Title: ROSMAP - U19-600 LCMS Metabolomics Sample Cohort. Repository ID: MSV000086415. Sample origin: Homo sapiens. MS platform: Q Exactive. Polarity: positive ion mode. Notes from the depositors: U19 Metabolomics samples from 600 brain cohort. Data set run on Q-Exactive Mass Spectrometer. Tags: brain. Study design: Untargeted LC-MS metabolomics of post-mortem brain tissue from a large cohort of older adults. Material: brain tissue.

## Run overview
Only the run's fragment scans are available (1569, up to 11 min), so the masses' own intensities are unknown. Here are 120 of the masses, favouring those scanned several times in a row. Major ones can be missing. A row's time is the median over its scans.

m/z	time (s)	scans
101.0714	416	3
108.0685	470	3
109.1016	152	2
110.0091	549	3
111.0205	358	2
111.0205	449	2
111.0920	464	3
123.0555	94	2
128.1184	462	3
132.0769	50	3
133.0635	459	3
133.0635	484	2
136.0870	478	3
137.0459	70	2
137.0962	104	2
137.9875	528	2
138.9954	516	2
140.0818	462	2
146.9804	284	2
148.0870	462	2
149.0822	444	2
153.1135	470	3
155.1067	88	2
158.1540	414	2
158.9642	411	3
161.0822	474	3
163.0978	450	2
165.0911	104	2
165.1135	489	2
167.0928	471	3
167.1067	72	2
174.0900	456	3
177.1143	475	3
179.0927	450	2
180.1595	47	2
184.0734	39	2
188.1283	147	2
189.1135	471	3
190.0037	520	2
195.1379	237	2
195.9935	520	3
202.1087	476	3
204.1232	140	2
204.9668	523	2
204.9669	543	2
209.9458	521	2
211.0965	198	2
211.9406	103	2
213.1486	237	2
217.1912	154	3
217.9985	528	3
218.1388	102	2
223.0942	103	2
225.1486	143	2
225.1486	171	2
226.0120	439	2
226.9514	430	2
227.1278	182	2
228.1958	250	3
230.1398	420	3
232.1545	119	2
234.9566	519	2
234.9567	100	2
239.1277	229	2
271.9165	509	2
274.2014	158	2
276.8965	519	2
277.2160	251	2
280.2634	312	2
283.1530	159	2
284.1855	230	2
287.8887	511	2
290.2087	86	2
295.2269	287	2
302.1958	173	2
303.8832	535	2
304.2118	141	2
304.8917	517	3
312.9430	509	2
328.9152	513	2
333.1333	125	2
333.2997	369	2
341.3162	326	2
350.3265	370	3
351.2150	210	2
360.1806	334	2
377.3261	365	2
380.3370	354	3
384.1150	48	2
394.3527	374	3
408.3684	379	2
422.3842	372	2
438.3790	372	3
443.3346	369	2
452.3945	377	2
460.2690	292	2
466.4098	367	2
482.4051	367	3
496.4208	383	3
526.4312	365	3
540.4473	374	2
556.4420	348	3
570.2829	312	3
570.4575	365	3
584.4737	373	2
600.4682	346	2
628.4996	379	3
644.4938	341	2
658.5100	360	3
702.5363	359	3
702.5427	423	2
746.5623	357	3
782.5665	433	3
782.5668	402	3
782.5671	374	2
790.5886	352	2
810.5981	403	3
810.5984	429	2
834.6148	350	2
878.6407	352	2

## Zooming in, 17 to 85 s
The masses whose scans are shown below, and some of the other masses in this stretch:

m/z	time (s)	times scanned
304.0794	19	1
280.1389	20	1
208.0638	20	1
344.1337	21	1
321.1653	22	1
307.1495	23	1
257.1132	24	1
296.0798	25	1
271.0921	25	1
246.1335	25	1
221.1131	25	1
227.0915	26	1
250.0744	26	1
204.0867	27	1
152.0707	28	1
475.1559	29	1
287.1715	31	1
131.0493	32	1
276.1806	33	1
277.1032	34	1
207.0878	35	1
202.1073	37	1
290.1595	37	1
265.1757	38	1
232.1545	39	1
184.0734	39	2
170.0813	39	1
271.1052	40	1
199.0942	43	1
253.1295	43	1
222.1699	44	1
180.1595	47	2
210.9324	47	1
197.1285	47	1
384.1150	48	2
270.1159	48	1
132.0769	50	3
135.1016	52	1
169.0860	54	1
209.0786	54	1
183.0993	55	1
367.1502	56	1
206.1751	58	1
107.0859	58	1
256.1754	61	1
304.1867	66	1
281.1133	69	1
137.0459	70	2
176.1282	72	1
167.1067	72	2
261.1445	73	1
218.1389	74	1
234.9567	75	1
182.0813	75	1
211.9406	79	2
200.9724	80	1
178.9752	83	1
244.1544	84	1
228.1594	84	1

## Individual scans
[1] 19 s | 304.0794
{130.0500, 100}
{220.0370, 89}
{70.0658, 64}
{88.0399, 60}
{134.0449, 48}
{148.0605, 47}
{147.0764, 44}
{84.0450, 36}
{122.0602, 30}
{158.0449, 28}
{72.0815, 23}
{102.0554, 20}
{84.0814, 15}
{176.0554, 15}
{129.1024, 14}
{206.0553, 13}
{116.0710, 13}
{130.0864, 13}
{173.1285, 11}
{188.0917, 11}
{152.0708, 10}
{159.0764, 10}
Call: Ion C10H19KNO7+, likely [M+K]+ of C10H19NO7; structure open. Another ion of the same compound would help confirm this.
Peaks:
- 220.0370: C9H11KNO3+
- 188.0917: C8H14NO4+ (C2H5KO3 lost)
- 176.0554: C6H10NO5+ (C4H9KO2 lost)
- 158.0449: C6H8NO4+
- 152.0708: C8H10NO2+
- 148.0605: C5H10NO4+ (C5H9KO3 lost)
- 134.0449: C4H8NO4+ (C6H11KO3 lost)
- 130.0864: C6H12NO2+ (C4H7KO5 lost)
- 130.0500: C5H8NO3+ (C5H11KO4 lost)
- 122.0602: C7H8NO+
- 116.0710: C5H10NO2+ (C5H9KO5 lost)
- 102.0554: C4H8NO2+
- 88.0399: C3H6NO2+
- 84.0814: C5H10N+
- 84.0450: C4H6NO+
- 72.0815: C4H10N+
- 70.0658: C4H8N+

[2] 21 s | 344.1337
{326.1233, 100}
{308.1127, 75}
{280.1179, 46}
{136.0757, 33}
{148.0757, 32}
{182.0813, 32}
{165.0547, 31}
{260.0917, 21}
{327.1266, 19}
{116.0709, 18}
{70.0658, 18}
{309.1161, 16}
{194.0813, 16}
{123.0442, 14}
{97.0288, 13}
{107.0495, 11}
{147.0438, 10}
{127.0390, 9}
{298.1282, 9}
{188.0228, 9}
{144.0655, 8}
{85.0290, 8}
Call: Composition C15H22NO8+; not identified further.
Peaks:
- 280.1179: C14H18NO5+ (CH2O2 + H2O lost)
- 260.0917: C14H14NO4+
- 194.0813: C10H12NO3+ (C5H10O5 lost)
- 182.0813: C9H12NO3+ (C6H10O5 lost)
- 165.0547: C9H9O3+ (C6H13NO5 lost)
- 148.0757: C9H10NO+ (C6H12O7 lost)
- 147.0438: C9H7O2+ (C6H15NO6 lost)
- 144.0655: C6H10NO3+
- 136.0757: C8H10NO+
- 127.0390: C6H7O3+
- 123.0442: C7H7O2+
- 116.0709: C5H10NO2+
- 107.0495: C7H7O+
- 97.0288: C5H5O2+
- 85.0290: C4H5O2+
- 70.0658: C4H8N+

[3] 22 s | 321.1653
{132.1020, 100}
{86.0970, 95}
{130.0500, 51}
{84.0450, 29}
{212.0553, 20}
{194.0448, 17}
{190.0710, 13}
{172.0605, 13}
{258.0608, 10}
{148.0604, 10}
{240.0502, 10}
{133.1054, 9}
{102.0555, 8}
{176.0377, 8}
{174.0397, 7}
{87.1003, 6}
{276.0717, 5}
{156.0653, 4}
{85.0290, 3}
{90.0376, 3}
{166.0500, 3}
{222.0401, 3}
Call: Best ion formula, uncertain: C13H25N2O7+. Another ion of the same compound would help confirm this.
Peaks:
- 190.0710: C7H12NO5+ (C6H13NO2 lost)
- 174.0397: C6H8NO5+ (C7H17NO2 lost)
- 172.0605: C7H10NO4+ (C6H15NO3 lost)
- 148.0604: C5H10NO4+ (C8H15NO3 lost)
- 132.1020: C6H14NO2+ (C7H11NO5 lost)
- 130.0500: C5H8NO3+ (C8H17NO4 lost)
- 102.0555: C4H8NO2+
- 86.0970: C5H12N+
- 84.0450: C4H6NO+

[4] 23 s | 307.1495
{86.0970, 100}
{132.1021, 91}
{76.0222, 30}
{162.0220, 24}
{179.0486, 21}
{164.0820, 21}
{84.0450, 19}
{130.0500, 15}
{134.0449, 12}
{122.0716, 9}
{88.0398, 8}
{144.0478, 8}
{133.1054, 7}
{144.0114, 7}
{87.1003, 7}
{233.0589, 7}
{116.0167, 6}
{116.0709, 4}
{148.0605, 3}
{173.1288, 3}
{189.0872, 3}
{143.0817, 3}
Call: Small ions: 164.0820 C8H10N3O+, 132.1021 C6H14NO2+, 130.0500 C5H8NO3+, 122.0716 C6H8N3+, 88.0398 C3H6NO2+, 86.0970 C5H12N+, 84.0450 C4H6NO+.

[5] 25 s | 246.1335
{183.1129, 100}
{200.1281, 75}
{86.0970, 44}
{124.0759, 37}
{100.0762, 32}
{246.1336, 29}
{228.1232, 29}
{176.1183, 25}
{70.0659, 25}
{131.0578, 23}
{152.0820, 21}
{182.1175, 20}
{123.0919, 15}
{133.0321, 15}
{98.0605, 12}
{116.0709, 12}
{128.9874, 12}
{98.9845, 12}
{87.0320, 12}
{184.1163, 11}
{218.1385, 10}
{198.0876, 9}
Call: Best ion formula, uncertain: C11H20NO5+.
Peaks:
- 246.1336: C11H20NO5+ precursor
- 228.1232: C11H18NO4+ (H2O lost)
- 218.1385: C10H20NO4+ (CO lost)
- 200.1281: C10H18NO3+ (CH2O2 lost)
- 182.1175: C10H16NO2+ (CH2O2 + H2O lost)
- 124.0759: C7H10NO+ (C4H10O4 lost)
- 116.0709: C5H10NO2+ (C6H10O3 lost)
- 100.0762: C5H10NO+ (C6H10O4 lost)
- 98.0605: C5H8NO+ (C6H12O4 lost)
- 86.0970: C5H12N+ (C6H8O5 lost)
- 70.0659: C4H8N+ (C7H12O5 lost)

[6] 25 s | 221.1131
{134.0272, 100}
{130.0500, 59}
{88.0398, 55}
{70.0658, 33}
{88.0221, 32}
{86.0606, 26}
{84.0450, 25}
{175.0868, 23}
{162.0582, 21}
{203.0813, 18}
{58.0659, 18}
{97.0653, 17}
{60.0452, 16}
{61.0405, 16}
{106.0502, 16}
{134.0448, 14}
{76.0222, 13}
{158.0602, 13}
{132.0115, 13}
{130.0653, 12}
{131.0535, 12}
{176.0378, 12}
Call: Ion C8H17N2O5+, likely [M+H]+ of C8H16N2O5; structure open. A better scan would help confirm this.
Peaks:
- 134.0448: C4H8NO4+ (C4H9NO lost)
- 130.0500: C5H8NO3+ (C3H9NO2 lost)
- 106.0502: C3H8NO3+ (C5H9NO2 lost)
- 97.0653: C6H9O+ (C2H8N2O4 lost)
- 88.0398: C3H6NO2+ (C5H11NO3 lost)
- 86.0606: C4H8NO+ (C4H9NO4 lost)
- 84.0450: C4H6NO+ (C4H11NO4 lost)
- 70.0658: C4H8N+ (C4H9NO5 lost)
- 60.0452: C2H6NO+ (C6H11NO4 lost)
- 58.0659: C3H8N+ (C5H9NO5 lost)

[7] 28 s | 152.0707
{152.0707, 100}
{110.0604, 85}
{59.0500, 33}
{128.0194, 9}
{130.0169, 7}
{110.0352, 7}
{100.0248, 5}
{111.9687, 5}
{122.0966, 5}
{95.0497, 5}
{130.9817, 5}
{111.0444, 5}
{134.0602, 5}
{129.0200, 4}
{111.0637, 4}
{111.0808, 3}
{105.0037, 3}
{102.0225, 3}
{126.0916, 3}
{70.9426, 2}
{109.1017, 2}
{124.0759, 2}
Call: Likely Acetaminophen, CC(=O)Nc1ccc(O)cc1 or a close isomer (C8H9NO2, [M+H]+). Likely class: Phenols.
Chance of each structure for C8H9NO2 [M+H]+:
- Acetaminophen, CC(=O)Nc1ccc(O)cc1 0.45
- none of these 0.55
Peaks:
- 152.0707: C8H10NO2+ precursor
- 134.0602: C8H8NO+ (H2O lost)
- 111.0444: C6H7O2+ (C2H3N lost)
- 110.0604: C6H8NO+ (C2H2O lost)
- 95.0497: C6H7O+ (C2H3NO lost)
- 59.0500: C3H7O+ (C5H3NO lost)

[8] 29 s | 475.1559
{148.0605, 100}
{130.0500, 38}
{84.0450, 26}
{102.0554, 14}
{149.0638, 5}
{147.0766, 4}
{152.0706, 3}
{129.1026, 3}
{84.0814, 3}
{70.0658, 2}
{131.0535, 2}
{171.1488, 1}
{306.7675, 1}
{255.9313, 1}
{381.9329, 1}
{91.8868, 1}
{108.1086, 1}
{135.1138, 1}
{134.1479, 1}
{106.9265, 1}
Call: Ranked ion formulas (unconfirmed): C19H27N2O12+ 0.73. If right, neutral C19H26N2O12, [M+H]+. Assuming C19H27N2O12+: fragments: 148.0605 C5H10NO4+, 130.0500 C5H8NO3+, 102.0554 C4H8NO2+, 84.0450 C4H6NO+.

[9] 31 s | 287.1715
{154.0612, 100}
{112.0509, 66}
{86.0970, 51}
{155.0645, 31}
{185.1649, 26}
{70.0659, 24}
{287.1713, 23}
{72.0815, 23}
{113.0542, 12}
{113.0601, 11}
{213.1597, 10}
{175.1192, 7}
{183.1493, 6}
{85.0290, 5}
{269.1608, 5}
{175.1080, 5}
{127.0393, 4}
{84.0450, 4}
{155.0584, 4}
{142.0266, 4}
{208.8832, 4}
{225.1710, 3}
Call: Ion C12H23N4O4+, likely [M+H]+ of C12H22N4O4; structure open. Likely class: Carboxylic acids and derivatives.
Peaks:
- 287.1713: C12H23N4O4+ precursor
- 269.1608: C12H21N4O3+ (H2O lost)
- 213.1597: C11H21N2O2+ (CH2N2O2 lost)
- 185.1649: C10H21N2O+ (C2H2N2O3 lost)
- 183.1493: C10H19N2O+ (C2H4N2O3 lost)
- 175.1192: C6H15N4O2+ (C6H8O2 lost)
- 175.1080: C7H15N2O3+ (C5H8N2O lost)
- 154.0612: C6H8N3O2+ (C6H15NO2 lost)
- 127.0393: C6H7O3+ (C6H16N4O lost)
- 113.0601: C6H9O2+ (C6H14N4O2 lost)
- 112.0509: C4H6N3O+ (C8H17NO3 lost)
- 86.0970: C5H12N+
- 85.0290: C4H5O2+
- 84.0450: C4H6NO+
- 72.0815: C4H10N+
- 70.0659: C4H8N+

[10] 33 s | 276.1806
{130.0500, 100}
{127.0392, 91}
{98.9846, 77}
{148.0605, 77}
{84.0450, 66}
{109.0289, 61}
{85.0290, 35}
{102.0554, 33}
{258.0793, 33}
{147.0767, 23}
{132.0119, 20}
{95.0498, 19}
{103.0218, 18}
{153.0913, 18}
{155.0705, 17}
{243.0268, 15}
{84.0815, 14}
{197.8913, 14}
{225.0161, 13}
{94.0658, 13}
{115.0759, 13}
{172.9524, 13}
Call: Best ion formula, uncertain: C13H26NO5+.
Peaks:
- 148.0605: C5H10NO4+ (C8H16O lost)
- 130.0500: C5H8NO3+ (C8H18O2 lost)
- 127.0392: C6H7O3+
- 115.0759: C6H11O2+ (C7H15NO3 lost)
- 109.0289: C6H5O2+
- 102.0554: C4H8NO2+ (C9H18O3 lost)
- 95.0498: C6H7O+
- 94.0658: C6H8N+
- 85.0290: C4H5O2+ (C9H21NO3 lost)
- 84.0815: C5H10N+ (C8H16O5 lost)
- 84.0450: C4H6NO+ (C9H20O4 lost)

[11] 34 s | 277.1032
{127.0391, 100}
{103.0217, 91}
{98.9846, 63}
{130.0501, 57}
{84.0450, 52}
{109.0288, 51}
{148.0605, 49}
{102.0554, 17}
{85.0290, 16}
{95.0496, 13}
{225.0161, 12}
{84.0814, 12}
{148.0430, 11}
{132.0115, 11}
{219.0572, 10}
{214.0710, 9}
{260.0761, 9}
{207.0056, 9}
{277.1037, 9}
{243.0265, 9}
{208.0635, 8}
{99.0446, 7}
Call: Tentatively .gamma.-Glutamyl-L-glutamic Acid, NC(CCC(=O)NC(CCC(=O)O)C(=O)O)C(=O)O (C10H16N2O7, [M+H]+). Likely class: Carboxylic acids and derivatives.
Chance of each structure for C10H16N2O7 [M+H]+:
- .gamma.-Glutamyl-L-glutamic Acid, NC(CCC(=O)NC(CCC(=O)O)C(=O)O)C(=O)O 0.51
- Glu-glu, NC(CCC(=O)O)C(=O)NC(CCC(=O)O)C(=O)O 0.06
- none of these 0.43
Peaks:
- 277.1037: C10H17N2O7+ precursor
- 214.0710: C9H12NO5+ (CH5NO2 lost)
- 148.0605: C5H10NO4+ (C5H7NO3 lost)
- 130.0501: C5H8NO3+ (C5H9NO4 lost)
- 127.0391: C6H7O3+ (C4H10N2O4 lost)
- 109.0288: C6H5O2+ (C4H12N2O5 lost)
- 102.0554: C4H8NO2+ (C6H9NO5 lost)
- 99.0446: C5H7O2+ (C5H10N2O5 lost)
- 95.0496: C6H7O+ (C4H10N2O6 lost)
- 85.0290: C4H5O2+ (C6H12N2O5 lost)
- 84.0814: C5H10N+ (C5H7NO7 lost)
- 84.0450: C4H6NO+ (C6H11NO6 lost)

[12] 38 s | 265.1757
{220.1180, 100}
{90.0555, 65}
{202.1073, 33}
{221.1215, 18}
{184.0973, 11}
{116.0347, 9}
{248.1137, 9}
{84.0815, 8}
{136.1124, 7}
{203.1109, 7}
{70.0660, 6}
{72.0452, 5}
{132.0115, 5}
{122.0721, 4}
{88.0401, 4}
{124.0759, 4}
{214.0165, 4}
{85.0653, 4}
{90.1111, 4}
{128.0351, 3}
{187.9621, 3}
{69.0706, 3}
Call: Ion C11H25N2O5+, likely [M+NH4]+ of C11H21NO5; structure open.
Peaks:
- 220.1180: C9H18NO5+ (C2H7N lost)
- 202.1073: C9H16NO4+
- 184.0973: C9H14NO3+
- 136.1124: C9H14N+
- 116.0347: C4H6NO3+
- 90.0555: C3H8NO2+ (C8H17NO3 lost)
- 88.0401: C3H6NO2+ (C8H19NO3 lost)
- 84.0815: C5H10N+ (C6H15NO5 lost)
- 72.0452: C3H6NO+ (C8H19NO4 lost)
- 70.0660: C4H8N+ (C7H17NO5 lost)

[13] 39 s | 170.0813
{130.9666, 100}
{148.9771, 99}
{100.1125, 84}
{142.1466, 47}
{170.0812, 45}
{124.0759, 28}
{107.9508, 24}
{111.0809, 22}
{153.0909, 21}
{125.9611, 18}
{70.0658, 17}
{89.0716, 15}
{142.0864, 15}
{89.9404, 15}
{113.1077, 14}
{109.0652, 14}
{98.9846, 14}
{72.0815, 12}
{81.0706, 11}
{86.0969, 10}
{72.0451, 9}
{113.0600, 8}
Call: Composition C8H12NO3+; not identified further. A better scan would help confirm this. Much of the strong signal is not assigned to this ion.

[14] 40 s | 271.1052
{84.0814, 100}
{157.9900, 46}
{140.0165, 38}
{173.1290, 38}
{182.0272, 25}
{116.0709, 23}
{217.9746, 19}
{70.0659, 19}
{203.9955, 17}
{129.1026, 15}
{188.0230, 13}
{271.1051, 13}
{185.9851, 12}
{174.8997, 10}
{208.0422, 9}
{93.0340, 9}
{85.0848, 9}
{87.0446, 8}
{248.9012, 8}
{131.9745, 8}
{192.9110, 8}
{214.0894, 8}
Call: Best ion formula, uncertain: C10H20KN2O4+. Another ion of the same compound would help confirm this.
Peaks:
- 271.1051: C10H20KN2O4+ precursor
- 188.0230: C9H9KO2+•
- 173.1290: C8H17N2O2+ (C2H3KO2 lost)
- 129.1026: C6H13N2O+ (C4H7KO3 lost)
- 116.0709: C5H10NO2+ (C5H10KNO2 lost)
- 93.0340: C6H5O+
- 87.0446: C4H7O2+ (C6H13KN2O2 lost)
- 84.0814: C5H10N+ (C5H10KNO4 lost)
- 70.0659: C4H8N+

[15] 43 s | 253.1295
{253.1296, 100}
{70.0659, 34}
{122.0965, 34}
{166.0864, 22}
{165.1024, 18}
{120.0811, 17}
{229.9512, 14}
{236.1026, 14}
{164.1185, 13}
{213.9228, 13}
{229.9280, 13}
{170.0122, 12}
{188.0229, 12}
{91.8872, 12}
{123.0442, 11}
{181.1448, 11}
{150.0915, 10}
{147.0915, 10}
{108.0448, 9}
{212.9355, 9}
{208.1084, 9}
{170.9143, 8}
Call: Ion C11H17N4O3+, likely [M+H]+ of C11H16N4O3; structure open.
Peaks:
- 253.1296: C11H17N4O3+ precursor
- 208.1084: C10H14N3O2+ (CH3NO lost)
- 181.1448: C9H17N4+ (C2O3 lost)
- 166.0864: C9H12NO2+ (C2H5N3O lost)
- 165.1024: C9H13N2O+ (C2H4N2O2 lost)
- 164.1185: C9H14N3+ (C2H3NO3 lost)
- 150.0915: C9H12NO+ (C2H5N3O2 lost)
- 147.0915: C9H11N2+ (C2H6N2O3 lost)
- 123.0442: C7H7O2+ (C4H10N4O lost)
- 122.0965: C8H12N+ (C3H5N3O3 lost)
- 120.0811: C8H10N+ (C3H7N3O3 lost)
- 108.0448: C6H6NO+ (C5H11N3O2 lost)
- 70.0659: C4H8N+ (C7H9N3O3 lost)

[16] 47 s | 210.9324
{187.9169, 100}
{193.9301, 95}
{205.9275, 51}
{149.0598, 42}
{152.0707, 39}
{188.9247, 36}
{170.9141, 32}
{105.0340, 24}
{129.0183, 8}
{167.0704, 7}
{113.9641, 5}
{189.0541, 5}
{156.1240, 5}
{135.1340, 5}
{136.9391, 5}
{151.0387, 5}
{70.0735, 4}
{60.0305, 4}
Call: Reads as inorganic or metal-containing ion.

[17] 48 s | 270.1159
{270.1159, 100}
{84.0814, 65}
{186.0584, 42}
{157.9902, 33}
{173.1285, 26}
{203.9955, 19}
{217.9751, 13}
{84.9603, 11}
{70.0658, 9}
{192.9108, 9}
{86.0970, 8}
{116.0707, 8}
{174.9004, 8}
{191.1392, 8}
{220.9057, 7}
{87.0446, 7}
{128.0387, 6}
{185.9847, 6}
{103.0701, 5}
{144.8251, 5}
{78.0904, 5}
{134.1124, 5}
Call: Small ions: 116.0707 C5H10NO2+, 87.0446 C4H7O2+, 86.0970 C5H12N+, 84.0814 C5H10N+.

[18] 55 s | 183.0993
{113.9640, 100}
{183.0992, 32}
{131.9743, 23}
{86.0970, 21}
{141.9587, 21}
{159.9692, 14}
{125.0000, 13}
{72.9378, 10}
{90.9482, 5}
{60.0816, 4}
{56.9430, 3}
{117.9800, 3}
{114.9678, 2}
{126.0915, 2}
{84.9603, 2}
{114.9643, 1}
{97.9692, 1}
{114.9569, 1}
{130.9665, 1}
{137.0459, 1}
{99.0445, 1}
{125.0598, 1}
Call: Reads as inorganic or metal-containing ion.

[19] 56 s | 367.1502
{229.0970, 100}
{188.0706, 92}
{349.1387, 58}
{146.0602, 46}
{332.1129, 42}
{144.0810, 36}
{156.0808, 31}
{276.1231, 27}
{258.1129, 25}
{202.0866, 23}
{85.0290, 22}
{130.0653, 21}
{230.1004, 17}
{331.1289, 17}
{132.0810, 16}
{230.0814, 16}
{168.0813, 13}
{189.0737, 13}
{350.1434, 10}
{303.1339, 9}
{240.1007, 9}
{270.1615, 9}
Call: Likely 1-beta-D-Glucopyranosyl-L-tryptophan, NC(Cc1cn(C2OC(CO)C(O)C(O)C2O)c2ccccc12)C(=O)O or a close isomer (C17H22N2O7, [M+H]+).
Peaks:
- 331.1289: C17H19N2O5+ (2 H2O lost)
- 303.1339: C16H19N2O4+ (CH2O2 + H2O lost)
- 276.1231: C15H18NO4+ (C2H5NO3 lost)
- 258.1129: C15H16NO3+ (C2H7NO4 lost)
- 230.0814: C13H12NO3+ (C4H11NO4 lost)
- 229.0970: C13H13N2O2+ (C4H10O5 lost)
- 202.0866: C12H12NO2+ (C5H11NO5 lost)
- 188.0706: C11H10NO2+ (C6H13NO5 lost)
- 168.0813: C12H10N+ (C5H13NO7 lost)
- 156.0808: C11H10N+
- 146.0602: C9H8NO+
- 144.0810: C10H10N+
- 132.0810: C9H10N+
- 130.0653: C9H8N+
- 85.0290: C4H5O2+

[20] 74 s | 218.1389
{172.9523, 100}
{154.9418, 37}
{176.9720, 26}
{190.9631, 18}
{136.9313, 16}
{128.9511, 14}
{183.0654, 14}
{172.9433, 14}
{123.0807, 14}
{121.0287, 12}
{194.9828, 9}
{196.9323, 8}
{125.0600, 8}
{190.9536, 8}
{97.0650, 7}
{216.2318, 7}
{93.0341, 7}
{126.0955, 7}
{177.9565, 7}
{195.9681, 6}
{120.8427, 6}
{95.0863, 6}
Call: Ion C10H20NO4+, likely [M+NH4]+ of C10H16O4; structure open. Much of the strong signal is not assigned to this ion.

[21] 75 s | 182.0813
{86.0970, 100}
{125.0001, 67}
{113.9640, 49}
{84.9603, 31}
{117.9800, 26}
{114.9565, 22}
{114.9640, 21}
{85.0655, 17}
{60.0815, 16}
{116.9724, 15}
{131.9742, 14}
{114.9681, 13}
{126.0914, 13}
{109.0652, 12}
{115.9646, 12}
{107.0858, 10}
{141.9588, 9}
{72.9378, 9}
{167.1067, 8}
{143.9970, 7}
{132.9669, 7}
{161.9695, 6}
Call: Best ion formula, uncertain: C9H12NO3+. Much of the strong signal is not assigned to this ion.

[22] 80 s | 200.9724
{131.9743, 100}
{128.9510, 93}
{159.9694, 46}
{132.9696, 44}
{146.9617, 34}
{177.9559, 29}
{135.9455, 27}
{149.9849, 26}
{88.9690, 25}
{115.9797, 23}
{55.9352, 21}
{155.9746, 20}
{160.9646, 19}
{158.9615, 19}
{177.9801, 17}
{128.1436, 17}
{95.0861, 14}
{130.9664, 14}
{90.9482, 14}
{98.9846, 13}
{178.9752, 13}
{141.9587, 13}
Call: Reads as iron adduct ion (FeC5H7NO4+).

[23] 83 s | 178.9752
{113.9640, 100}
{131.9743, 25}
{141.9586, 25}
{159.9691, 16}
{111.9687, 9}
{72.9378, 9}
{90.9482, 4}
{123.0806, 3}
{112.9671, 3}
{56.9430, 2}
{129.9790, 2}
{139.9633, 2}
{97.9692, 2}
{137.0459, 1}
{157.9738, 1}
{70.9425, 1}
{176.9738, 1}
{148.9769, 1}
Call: Reads as inorganic or metal-containing ion.

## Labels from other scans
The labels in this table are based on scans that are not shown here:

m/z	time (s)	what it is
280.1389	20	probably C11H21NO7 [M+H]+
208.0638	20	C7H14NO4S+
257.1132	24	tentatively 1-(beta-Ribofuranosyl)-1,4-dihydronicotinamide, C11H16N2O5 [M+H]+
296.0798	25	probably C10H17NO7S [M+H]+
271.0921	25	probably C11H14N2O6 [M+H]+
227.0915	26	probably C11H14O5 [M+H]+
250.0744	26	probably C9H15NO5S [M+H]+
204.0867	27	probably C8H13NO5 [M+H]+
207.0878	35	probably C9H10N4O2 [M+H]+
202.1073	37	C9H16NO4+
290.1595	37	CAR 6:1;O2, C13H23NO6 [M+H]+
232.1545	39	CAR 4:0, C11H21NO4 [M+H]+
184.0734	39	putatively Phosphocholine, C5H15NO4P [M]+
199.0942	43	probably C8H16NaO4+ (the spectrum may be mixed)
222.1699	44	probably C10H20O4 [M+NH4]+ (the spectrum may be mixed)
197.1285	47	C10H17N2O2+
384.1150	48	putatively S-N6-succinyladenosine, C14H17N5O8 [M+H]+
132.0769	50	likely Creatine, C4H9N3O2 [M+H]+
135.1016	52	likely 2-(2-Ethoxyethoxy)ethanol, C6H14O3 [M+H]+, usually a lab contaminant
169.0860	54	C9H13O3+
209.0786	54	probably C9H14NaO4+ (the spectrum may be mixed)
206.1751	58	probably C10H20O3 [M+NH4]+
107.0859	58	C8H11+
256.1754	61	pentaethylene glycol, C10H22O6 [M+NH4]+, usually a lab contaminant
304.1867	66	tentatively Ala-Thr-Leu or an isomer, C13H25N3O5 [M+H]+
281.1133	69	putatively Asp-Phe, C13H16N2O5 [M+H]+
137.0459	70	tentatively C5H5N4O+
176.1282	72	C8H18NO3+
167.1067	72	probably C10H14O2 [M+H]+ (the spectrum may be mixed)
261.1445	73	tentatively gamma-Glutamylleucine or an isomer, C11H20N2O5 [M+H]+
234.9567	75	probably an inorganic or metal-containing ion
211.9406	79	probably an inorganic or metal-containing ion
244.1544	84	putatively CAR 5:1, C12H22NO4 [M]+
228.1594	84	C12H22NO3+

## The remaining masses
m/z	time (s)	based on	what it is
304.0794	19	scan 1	probably C10H19NO7 [M+K]+
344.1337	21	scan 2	C15H22NO8+
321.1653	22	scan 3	tentatively C13H25N2O7+
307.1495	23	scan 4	unknown
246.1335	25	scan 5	tentatively C11H20NO5+
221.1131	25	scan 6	probably C8H16N2O5 [M+H]+
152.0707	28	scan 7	likely Acetaminophen or an isomer, C8H9NO2 [M+H]+
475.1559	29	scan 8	unknown
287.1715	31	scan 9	probably C12H22N4O4 [M+H]+
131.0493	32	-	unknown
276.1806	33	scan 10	tentatively C13H26NO5+
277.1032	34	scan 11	tentatively .gamma.-Glutamyl-L-glutamic Acid, C10H16N2O7 [M+H]+
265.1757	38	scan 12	probably C11H21NO5 [M+NH4]+
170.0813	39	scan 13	probably C8H12NO3+ (the spectrum may be mixed)
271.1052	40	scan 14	tentatively C10H20KN2O4+
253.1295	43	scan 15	probably C11H16N4O3 [M+H]+
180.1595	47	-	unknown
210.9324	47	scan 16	probably an inorganic or metal-containing ion
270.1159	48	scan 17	unknown
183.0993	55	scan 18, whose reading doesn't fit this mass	unknown
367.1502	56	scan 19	likely 1-beta-D-Glucopyranosyl-L-tryptophan or an isomer, C17H22N2O7 [M+H]+
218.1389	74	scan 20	probably C10H16O4 [M+NH4]+ (the spectrum may be mixed)
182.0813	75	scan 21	tentatively C9H12NO3+ (the spectrum may be mixed)
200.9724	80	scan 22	probably an iron adduct ion
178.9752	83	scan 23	probably an inorganic or metal-containing ion